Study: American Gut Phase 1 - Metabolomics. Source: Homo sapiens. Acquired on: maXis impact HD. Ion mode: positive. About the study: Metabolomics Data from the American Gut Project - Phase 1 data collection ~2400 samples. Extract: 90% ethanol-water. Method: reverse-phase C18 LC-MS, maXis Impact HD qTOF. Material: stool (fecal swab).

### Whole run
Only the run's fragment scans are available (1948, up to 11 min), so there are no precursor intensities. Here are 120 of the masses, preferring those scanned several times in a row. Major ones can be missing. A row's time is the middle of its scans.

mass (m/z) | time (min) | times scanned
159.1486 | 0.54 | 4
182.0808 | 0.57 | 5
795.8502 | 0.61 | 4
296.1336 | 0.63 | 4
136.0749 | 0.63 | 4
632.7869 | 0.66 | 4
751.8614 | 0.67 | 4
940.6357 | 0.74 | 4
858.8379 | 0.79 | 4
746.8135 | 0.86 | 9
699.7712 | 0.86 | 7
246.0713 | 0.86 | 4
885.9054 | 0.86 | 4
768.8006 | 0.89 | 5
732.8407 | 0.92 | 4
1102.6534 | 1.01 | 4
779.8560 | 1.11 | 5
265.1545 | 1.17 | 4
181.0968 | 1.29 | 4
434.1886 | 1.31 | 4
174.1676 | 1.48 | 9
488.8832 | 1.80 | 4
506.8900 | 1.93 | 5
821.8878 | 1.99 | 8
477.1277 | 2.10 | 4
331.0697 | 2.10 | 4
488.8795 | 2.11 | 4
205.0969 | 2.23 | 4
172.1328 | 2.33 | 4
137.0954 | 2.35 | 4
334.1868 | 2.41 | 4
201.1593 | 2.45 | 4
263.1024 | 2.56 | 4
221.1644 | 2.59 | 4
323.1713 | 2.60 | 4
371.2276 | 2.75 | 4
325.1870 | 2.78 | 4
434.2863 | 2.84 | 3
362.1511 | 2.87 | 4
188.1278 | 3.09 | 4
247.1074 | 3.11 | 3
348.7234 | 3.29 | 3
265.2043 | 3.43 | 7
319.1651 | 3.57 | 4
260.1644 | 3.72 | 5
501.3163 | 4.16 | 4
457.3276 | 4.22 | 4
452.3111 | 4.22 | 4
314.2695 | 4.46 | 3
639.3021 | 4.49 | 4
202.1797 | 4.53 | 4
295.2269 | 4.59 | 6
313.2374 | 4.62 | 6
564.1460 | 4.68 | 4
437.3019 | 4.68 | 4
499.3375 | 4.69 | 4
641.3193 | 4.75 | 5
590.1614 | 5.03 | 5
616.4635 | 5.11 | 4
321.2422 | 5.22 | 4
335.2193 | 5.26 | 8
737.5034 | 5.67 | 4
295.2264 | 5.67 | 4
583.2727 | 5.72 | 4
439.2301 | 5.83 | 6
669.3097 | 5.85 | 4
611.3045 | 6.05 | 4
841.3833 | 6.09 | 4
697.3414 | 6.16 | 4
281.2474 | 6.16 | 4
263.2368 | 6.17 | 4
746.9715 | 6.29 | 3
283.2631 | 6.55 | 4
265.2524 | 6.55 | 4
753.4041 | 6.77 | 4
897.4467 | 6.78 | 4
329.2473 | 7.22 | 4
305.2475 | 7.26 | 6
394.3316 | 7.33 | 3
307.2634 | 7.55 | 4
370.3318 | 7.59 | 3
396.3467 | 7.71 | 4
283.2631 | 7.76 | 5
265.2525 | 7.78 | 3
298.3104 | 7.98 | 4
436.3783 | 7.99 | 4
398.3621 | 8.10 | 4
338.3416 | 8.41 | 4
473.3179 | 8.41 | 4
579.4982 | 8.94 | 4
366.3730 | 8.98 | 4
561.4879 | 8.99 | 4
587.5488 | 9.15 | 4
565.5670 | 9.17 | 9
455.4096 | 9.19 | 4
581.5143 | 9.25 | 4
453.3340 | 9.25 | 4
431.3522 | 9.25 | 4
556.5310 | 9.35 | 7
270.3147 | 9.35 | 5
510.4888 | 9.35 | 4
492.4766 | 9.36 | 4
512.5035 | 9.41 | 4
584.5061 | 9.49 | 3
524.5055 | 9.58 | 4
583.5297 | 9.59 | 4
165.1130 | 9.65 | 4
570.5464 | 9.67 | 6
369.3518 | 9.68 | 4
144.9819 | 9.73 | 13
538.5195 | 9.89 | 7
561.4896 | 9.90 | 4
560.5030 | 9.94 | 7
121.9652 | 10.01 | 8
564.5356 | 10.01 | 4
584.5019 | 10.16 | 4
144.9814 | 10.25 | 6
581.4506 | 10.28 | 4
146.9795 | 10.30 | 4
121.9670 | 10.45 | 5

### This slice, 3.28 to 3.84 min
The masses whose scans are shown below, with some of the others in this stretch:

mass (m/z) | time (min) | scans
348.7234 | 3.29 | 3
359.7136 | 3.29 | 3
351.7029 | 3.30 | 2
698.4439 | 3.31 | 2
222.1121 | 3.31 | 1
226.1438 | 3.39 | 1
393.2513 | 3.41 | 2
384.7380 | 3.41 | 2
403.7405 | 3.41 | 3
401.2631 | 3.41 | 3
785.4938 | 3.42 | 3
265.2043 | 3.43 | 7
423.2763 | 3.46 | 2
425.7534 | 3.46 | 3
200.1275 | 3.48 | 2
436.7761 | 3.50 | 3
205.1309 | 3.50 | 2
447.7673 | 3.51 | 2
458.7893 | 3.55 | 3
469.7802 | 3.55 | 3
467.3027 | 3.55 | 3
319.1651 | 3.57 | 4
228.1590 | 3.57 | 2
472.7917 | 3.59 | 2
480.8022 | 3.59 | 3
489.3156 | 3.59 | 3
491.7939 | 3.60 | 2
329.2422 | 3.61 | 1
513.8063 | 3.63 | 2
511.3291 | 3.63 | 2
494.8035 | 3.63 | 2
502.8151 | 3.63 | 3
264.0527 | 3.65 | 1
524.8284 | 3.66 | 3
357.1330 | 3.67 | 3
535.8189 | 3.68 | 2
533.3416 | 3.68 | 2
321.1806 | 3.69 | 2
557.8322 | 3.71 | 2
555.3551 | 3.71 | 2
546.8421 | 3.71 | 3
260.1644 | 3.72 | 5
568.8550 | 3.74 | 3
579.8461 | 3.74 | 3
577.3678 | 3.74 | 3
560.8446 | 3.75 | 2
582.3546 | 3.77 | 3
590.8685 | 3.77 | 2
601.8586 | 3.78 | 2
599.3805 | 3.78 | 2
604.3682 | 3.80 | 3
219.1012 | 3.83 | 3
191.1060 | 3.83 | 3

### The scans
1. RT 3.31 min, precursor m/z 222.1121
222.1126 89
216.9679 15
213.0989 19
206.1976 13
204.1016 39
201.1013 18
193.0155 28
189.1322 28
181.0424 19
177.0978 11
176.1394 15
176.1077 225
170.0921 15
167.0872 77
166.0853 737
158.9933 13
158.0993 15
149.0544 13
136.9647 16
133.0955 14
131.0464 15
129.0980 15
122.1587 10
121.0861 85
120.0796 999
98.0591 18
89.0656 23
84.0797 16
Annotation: Level 2: C12H15NO3 | [M+H]+ | c1cccc(CC(NC(=O)CC)C(=O)O)c1.
Peaks:
  120.0796 C8H10N+ phenylalanine immonium
  166.0853 C9H12NO2+ (*NC(Cc1ccccc1)C(=O)O)
  222.1126 C12H16NO3+ (precursor)

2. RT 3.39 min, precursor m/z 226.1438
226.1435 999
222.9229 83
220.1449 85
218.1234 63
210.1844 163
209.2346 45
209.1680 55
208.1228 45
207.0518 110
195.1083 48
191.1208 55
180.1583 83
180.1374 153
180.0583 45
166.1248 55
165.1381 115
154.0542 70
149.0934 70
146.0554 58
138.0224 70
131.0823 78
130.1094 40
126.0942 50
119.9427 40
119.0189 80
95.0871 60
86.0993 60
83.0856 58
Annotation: Ion formula probably C12H20NO3+.

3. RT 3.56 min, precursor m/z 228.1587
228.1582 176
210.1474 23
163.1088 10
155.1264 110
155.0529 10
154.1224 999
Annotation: C12H22NO3+; most likely C12H21NO3 as [M+H]+. No structure assigned.
Peaks:
  154.1224 C9H16NO+ (C3H6O2 lost)
  228.1582 C12H22NO3+ (precursor)

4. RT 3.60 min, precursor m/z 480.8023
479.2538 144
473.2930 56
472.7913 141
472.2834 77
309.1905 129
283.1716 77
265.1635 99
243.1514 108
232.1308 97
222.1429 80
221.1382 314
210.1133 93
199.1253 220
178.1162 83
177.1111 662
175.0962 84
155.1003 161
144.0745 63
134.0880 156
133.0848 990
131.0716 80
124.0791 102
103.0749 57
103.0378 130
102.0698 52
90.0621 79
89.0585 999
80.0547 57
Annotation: Small ions: 103.0378 C4H7O3+, 89.0585 C4H9O2+.

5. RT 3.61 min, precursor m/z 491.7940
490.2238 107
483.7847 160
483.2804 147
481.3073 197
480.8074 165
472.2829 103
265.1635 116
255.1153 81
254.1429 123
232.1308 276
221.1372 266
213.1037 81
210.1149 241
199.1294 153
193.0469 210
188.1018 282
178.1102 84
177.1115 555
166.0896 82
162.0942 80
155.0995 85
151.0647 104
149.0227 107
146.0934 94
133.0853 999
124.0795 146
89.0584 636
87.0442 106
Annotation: Small ions: 89.0584 C4H9O2+, 87.0442 C4H7O2+.

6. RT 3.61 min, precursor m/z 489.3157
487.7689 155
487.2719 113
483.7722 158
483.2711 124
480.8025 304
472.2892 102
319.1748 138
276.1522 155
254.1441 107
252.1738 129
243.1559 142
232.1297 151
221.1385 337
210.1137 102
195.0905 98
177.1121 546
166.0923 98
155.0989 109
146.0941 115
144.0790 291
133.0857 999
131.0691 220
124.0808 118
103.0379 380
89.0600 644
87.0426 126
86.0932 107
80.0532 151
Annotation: Mass differences fit NH3 to 472.2892. Small ions: 133.0857 C6H13O3+, 103.0379 C4H7O3+, 89.0600 C4H9O2+.

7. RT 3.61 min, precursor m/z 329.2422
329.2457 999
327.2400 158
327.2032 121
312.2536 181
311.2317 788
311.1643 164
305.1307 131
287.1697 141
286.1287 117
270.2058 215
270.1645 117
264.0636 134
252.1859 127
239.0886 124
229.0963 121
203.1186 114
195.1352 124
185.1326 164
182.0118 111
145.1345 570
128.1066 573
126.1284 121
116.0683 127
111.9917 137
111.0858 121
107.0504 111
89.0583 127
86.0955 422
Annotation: Mass differences fit H2O to 311.2317. Small ions: 128.1066 C7H14NO+, 86.0955 C5H12N+.

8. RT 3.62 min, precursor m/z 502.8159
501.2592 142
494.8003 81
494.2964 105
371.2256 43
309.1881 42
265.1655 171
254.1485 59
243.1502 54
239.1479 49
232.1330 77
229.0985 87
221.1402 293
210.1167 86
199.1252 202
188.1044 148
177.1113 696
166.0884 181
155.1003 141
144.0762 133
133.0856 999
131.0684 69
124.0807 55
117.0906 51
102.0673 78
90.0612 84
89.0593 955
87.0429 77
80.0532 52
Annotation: Small ions: 133.0856 C6H13O3+, 89.0593 C4H9O2+, 87.0429 C4H7O2+.

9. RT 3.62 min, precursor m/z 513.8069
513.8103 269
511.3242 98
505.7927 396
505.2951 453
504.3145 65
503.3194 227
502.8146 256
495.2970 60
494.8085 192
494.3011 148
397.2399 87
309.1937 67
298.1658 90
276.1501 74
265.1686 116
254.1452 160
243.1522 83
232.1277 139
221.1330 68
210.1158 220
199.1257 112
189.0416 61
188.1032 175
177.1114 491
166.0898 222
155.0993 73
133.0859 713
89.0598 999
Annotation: Small ions: 133.0859 C6H13O3+, 89.0598 C4H9O2+.

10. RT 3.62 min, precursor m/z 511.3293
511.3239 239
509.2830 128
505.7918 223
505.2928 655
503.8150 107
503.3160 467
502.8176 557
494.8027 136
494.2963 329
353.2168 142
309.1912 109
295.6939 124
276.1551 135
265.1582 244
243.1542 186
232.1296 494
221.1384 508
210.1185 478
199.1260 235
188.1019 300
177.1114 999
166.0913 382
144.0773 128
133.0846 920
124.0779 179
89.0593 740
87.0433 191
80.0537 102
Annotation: Ion formula probably C28H47O8+. This scan alone may not settle the call.
Peaks:
  87.0433 C4H7O2+
  265.1582 C19H21O+
  309.1912 C14H29O7+
  353.2168 C16H33O8+
  511.3239 C28H47O8+ (precursor)

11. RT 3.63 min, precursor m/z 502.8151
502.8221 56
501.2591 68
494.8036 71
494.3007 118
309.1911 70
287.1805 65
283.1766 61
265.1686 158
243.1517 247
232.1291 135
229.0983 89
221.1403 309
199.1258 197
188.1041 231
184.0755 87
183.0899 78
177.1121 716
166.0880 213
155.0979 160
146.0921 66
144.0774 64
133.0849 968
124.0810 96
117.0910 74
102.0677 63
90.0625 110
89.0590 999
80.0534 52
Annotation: Small ions: 117.0910 C6H13O2+, 89.0590 C4H9O2+.

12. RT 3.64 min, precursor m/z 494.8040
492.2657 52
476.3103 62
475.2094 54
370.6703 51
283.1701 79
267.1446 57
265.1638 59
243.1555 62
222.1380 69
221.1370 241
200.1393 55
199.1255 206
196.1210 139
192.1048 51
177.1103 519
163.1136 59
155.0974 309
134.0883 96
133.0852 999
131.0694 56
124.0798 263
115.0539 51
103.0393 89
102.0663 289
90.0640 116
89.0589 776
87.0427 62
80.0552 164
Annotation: Small ions: 115.0539 C9H7+, 103.0393 C4H7O3+, 89.0589 C4H9O2+, 87.0427 C4H7O2+.

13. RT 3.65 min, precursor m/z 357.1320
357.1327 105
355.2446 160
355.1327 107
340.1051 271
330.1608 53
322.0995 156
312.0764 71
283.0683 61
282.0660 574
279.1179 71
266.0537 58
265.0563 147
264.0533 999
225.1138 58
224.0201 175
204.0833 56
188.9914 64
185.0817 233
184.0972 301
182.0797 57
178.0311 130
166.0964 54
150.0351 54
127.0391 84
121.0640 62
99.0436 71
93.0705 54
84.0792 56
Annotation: Tentative: topiramate (C12H21NO8S, [M+NH4]+), CC1(C)OC2COC3(COS(N)(=O)=O)OC(C)(C)OC3C2O1, or a close isomer.
Peaks:
  127.0391 C6H7O3+
  184.0972 C9H14NO3+
  185.0817 C12H11NO+•
  224.0201 C6H10NO6S+
  264.0533 C9H14NO6S+
  340.1051 C12H22NO8S+ (NH3 lost)
  357.1327 C12H25N2O8S+ (precursor)

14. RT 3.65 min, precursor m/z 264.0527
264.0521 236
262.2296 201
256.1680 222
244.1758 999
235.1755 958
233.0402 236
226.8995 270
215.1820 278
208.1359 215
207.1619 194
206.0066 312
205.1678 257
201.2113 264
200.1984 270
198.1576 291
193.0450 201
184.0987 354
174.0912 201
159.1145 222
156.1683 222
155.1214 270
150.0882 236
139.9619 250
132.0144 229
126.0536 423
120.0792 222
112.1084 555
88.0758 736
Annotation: The ion is C9H14NO6S+. May be an in-source fragment. Much of the strong signal is not assigned to this ion.

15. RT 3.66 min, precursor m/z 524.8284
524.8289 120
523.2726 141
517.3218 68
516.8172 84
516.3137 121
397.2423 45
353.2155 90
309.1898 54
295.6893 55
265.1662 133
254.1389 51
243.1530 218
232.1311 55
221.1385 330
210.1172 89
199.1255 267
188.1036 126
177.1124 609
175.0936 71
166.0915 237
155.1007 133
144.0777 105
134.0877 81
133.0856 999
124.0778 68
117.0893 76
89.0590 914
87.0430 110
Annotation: Small ions: 133.0856 C6H13O3+, 89.0590 C4H9O2+, 87.0430 C4H7O2+.

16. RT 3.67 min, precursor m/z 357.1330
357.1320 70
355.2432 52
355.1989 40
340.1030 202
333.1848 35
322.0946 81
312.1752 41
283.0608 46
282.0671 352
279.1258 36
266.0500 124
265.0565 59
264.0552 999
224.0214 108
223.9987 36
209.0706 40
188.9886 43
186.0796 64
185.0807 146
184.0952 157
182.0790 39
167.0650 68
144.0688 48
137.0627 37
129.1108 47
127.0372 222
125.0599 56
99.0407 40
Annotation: [M+NH4]+ of C12H21NO8S; a weak lead is topiramate, CC1(C)OC2COC3(COS(N)(=O)=O)OC(C)(C)OC3C2O1 or something close to it.

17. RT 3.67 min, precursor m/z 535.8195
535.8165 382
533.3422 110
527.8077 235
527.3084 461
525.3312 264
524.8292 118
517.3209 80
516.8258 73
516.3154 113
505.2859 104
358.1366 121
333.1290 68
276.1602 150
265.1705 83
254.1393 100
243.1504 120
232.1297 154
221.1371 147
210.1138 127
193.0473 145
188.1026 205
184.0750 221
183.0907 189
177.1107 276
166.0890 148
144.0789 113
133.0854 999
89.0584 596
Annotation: Small ions: 89.0584 C4H9O2+.

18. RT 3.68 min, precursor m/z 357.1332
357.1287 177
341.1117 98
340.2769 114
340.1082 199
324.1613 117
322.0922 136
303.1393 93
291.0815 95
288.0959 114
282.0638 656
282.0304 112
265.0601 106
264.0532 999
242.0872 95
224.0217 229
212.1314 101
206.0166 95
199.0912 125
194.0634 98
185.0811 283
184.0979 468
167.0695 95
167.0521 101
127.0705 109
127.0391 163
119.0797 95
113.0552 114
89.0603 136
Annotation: Likely topiramate, CC1(C)OC2COC3(COS(N)(=O)=O)OC(C)(C)OC3C2O1 or a close isomer (C12H21NO8S, [M+NH4]+).
Peaks:
  89.0603 C4H9O2+
  127.0391 C6H7O3+
  167.0521 C9H11OS+
  167.0695 C9H11O3+
  184.0979 C12H12N2+•
  185.0811 C9H13O4+
  194.0634 C10H12NOS+
  199.0912 C5H15N2O6+
  224.0217 C6H10NO6S+
  242.0872 C7H16NO8+
  264.0532 C9H14NO6S+
  282.0638 C9H16NO7S+ (C3H9NO lost)
  322.0922 C12H20NO7S+ (H2O + NH3 lost)
  357.1287 C12H25N2O8S+ (precursor)
Possible structures for C12H21NO8S [M+NH4]+ (probability):
  topiramate, CC1(C)OC2COC3(COS(N)(=O)=O)OC(C)(C)OC3C2O1: 0.40
  CC1(C)OCC2OC3(COS(N)(=O)=O)OC(C)(C)OC3C2O1: 0.03
  other: 0.57

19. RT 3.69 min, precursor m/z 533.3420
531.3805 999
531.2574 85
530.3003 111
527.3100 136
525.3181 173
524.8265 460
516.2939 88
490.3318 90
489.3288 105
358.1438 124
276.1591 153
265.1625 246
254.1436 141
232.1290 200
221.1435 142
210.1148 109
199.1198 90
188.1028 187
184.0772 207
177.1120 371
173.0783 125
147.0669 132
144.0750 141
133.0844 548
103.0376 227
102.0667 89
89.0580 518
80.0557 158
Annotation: Small ions: 103.0376 C4H7O3+.

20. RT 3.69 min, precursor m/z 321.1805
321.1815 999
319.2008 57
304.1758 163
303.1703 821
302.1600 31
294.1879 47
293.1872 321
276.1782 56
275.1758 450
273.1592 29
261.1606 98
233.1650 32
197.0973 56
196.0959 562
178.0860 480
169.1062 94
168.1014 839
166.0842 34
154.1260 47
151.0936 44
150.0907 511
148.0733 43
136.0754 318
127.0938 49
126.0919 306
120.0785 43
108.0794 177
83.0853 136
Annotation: C17H25N2O4+; most likely C17H24N2O4 as [M+H]+. No structure assigned.
Peaks:
  83.0853 C6H11+
  108.0794 C7H10N+
  136.0754 C8H10NO+
  150.0907 C9H12NO+
  168.1014 C9H14NO2+
  178.0860 C10H12NO2+
  196.0959 C10H14NO3+
  275.1758 C16H23N2O2+ (CH2O2 lost)
  303.1703 C17H23N2O3+ (H2O lost)
  321.1815 C17H25N2O4+ (precursor)

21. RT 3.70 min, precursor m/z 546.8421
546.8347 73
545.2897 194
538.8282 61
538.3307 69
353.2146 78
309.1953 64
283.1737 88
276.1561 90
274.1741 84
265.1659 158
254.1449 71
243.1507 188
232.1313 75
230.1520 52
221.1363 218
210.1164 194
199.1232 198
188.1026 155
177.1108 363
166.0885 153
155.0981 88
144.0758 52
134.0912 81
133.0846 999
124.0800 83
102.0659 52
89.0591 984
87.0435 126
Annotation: Small ions: 144.0758 C5H10N3O2+, 89.0591 C4H9O2+, 87.0435 C4H7O2+.

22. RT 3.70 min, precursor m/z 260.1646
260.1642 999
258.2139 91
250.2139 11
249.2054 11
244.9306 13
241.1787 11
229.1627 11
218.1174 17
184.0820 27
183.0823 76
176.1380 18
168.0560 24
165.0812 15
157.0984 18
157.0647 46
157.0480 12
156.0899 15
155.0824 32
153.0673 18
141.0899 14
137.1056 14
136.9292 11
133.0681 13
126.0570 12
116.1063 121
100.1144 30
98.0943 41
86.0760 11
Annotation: C16H22NO2+; most likely C16H21NO2 as [M+H]+. No structure assigned.

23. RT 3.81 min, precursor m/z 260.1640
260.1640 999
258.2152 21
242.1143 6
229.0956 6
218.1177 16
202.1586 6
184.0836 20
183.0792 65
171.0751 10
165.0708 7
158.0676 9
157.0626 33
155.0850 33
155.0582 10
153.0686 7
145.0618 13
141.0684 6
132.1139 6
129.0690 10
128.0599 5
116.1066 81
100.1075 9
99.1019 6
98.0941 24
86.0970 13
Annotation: C16H22NO2+; most likely C16H21NO2 as [M+H]+. No structure assigned. Class: Naphthalenes. This scan alone may not settle the call.
Peaks:
  86.0970 C5H12N+
  116.1066 C6H14NO+
  129.0690 C10H9+
  141.0684 C11H9+
  155.0850 C12H11+
  183.0792 C13H11O+
  202.1586 C14H20N+ (C2H2O2 lost)
  218.1177 C13H16NO2+ (C3H6 lost)
  260.1640 C16H22NO2+ (precursor)
Possible structures for C16H21NO2 [M+H]+ (probability):
  1-naphthalen-2-yloxy-3-(propan-2-ylamino)propan-2-ol, CC(C)NCC(O)COc1ccc2ccccc2c1: 0.12
  other: 0.88

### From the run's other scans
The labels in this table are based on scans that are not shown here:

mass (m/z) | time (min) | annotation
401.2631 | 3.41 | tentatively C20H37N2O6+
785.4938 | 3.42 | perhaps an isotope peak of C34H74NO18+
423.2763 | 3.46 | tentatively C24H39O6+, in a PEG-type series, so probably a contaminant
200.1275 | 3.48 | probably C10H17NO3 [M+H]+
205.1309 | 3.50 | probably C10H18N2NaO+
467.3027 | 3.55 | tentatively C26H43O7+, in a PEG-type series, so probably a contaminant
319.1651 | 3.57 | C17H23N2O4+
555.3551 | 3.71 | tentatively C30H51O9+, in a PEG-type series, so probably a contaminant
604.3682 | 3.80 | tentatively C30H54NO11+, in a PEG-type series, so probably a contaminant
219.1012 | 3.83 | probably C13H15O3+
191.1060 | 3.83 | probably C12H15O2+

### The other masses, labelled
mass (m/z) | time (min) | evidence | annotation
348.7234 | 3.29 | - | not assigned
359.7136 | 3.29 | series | likely a PEG-type polymer or detergent, one of a series 44.026 Da apart in neutral mass
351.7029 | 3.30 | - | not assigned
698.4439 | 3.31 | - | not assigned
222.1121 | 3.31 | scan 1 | putatively CCC(=O)NC(Cc1ccccc1)C(=O)O, C12H15NO3 [M+H]+
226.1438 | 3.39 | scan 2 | tentatively C12H20NO3+
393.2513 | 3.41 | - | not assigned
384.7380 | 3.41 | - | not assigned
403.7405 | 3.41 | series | likely a PEG-type polymer or detergent, one of a series 44.026 Da apart in neutral mass
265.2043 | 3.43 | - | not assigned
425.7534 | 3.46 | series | likely a PEG-type polymer or detergent, one of a series 44.026 Da apart in neutral mass
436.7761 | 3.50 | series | likely a PEG-type polymer or detergent, one of a series 44.026 Da apart in neutral mass
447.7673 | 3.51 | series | likely a PEG-type polymer or detergent, one of a series 44.026 Da apart in neutral mass
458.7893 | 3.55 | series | likely a PEG-type polymer or detergent, one of a series 44.026 Da apart in neutral mass
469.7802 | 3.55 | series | likely a PEG-type polymer or detergent, one of a series 44.026 Da apart in neutral mass
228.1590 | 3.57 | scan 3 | probably C12H21NO3 [M+H]+
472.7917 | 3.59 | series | likely a PEG-type polymer or detergent, one of a series 44.026 Da apart in neutral mass
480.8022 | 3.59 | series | likely a PEG-type polymer or detergent, one of a series 44.026 Da apart in neutral mass
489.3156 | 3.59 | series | likely a PEG-type polymer or detergent, one of a series 44.026 Da apart in neutral mass
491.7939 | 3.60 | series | likely a PEG-type polymer or detergent, one of a series 44.026 Da apart in neutral mass
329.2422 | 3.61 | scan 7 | not assigned
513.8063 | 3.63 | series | likely a PEG-type polymer or detergent, one of a series 44.026 Da apart in neutral mass
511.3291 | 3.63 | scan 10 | tentatively C28H47O8+, in a PEG-type series, so probably a contaminant
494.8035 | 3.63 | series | likely a PEG-type polymer or detergent, one of a series 44.026 Da apart in neutral mass
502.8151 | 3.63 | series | likely a PEG-type polymer or detergent, one of a series 44.026 Da apart in neutral mass
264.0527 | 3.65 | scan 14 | probably C9H14NO6S+ (the spectrum may be mixed)
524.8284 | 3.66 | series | likely a PEG-type polymer or detergent, one of a series 44.026 Da apart in neutral mass
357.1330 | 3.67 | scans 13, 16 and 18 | likely topiramate or an isomer, C12H21NO8S [M+NH4]+
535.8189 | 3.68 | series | likely a PEG-type polymer or detergent, one of a series 44.026 Da apart in neutral mass
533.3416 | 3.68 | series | likely a PEG-type polymer or detergent, one of a series 44.026 Da apart in neutral mass
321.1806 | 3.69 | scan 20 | probably C17H24N2O4 [M+H]+
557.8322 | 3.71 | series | likely a PEG-type polymer or detergent, one of a series 44.026 Da apart in neutral mass
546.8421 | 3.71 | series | likely a PEG-type polymer or detergent, one of a series 44.026 Da apart in neutral mass
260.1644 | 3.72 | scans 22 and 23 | probably C16H21NO2 [M+H]+
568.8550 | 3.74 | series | likely a PEG-type polymer or detergent, one of a series 44.026 Da apart in neutral mass
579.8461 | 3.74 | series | likely a PEG-type polymer or detergent, one of a series 44.026 Da apart in neutral mass
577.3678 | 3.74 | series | likely a PEG-type polymer or detergent, one of a series 44.026 Da apart in neutral mass
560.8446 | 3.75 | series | likely a PEG-type polymer or detergent, one of a series 44.026 Da apart in neutral mass
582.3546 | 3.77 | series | likely a PEG-type polymer or detergent, one of a series 44.026 Da apart in neutral mass
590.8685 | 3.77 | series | likely a PEG-type polymer or detergent, one of a series 44.026 Da apart in neutral mass
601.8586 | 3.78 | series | likely a PEG-type polymer or detergent, one of a series 44.026 Da apart in neutral mass
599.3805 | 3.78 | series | likely a PEG-type polymer or detergent, one of a series 44.026 Da apart in neutral mass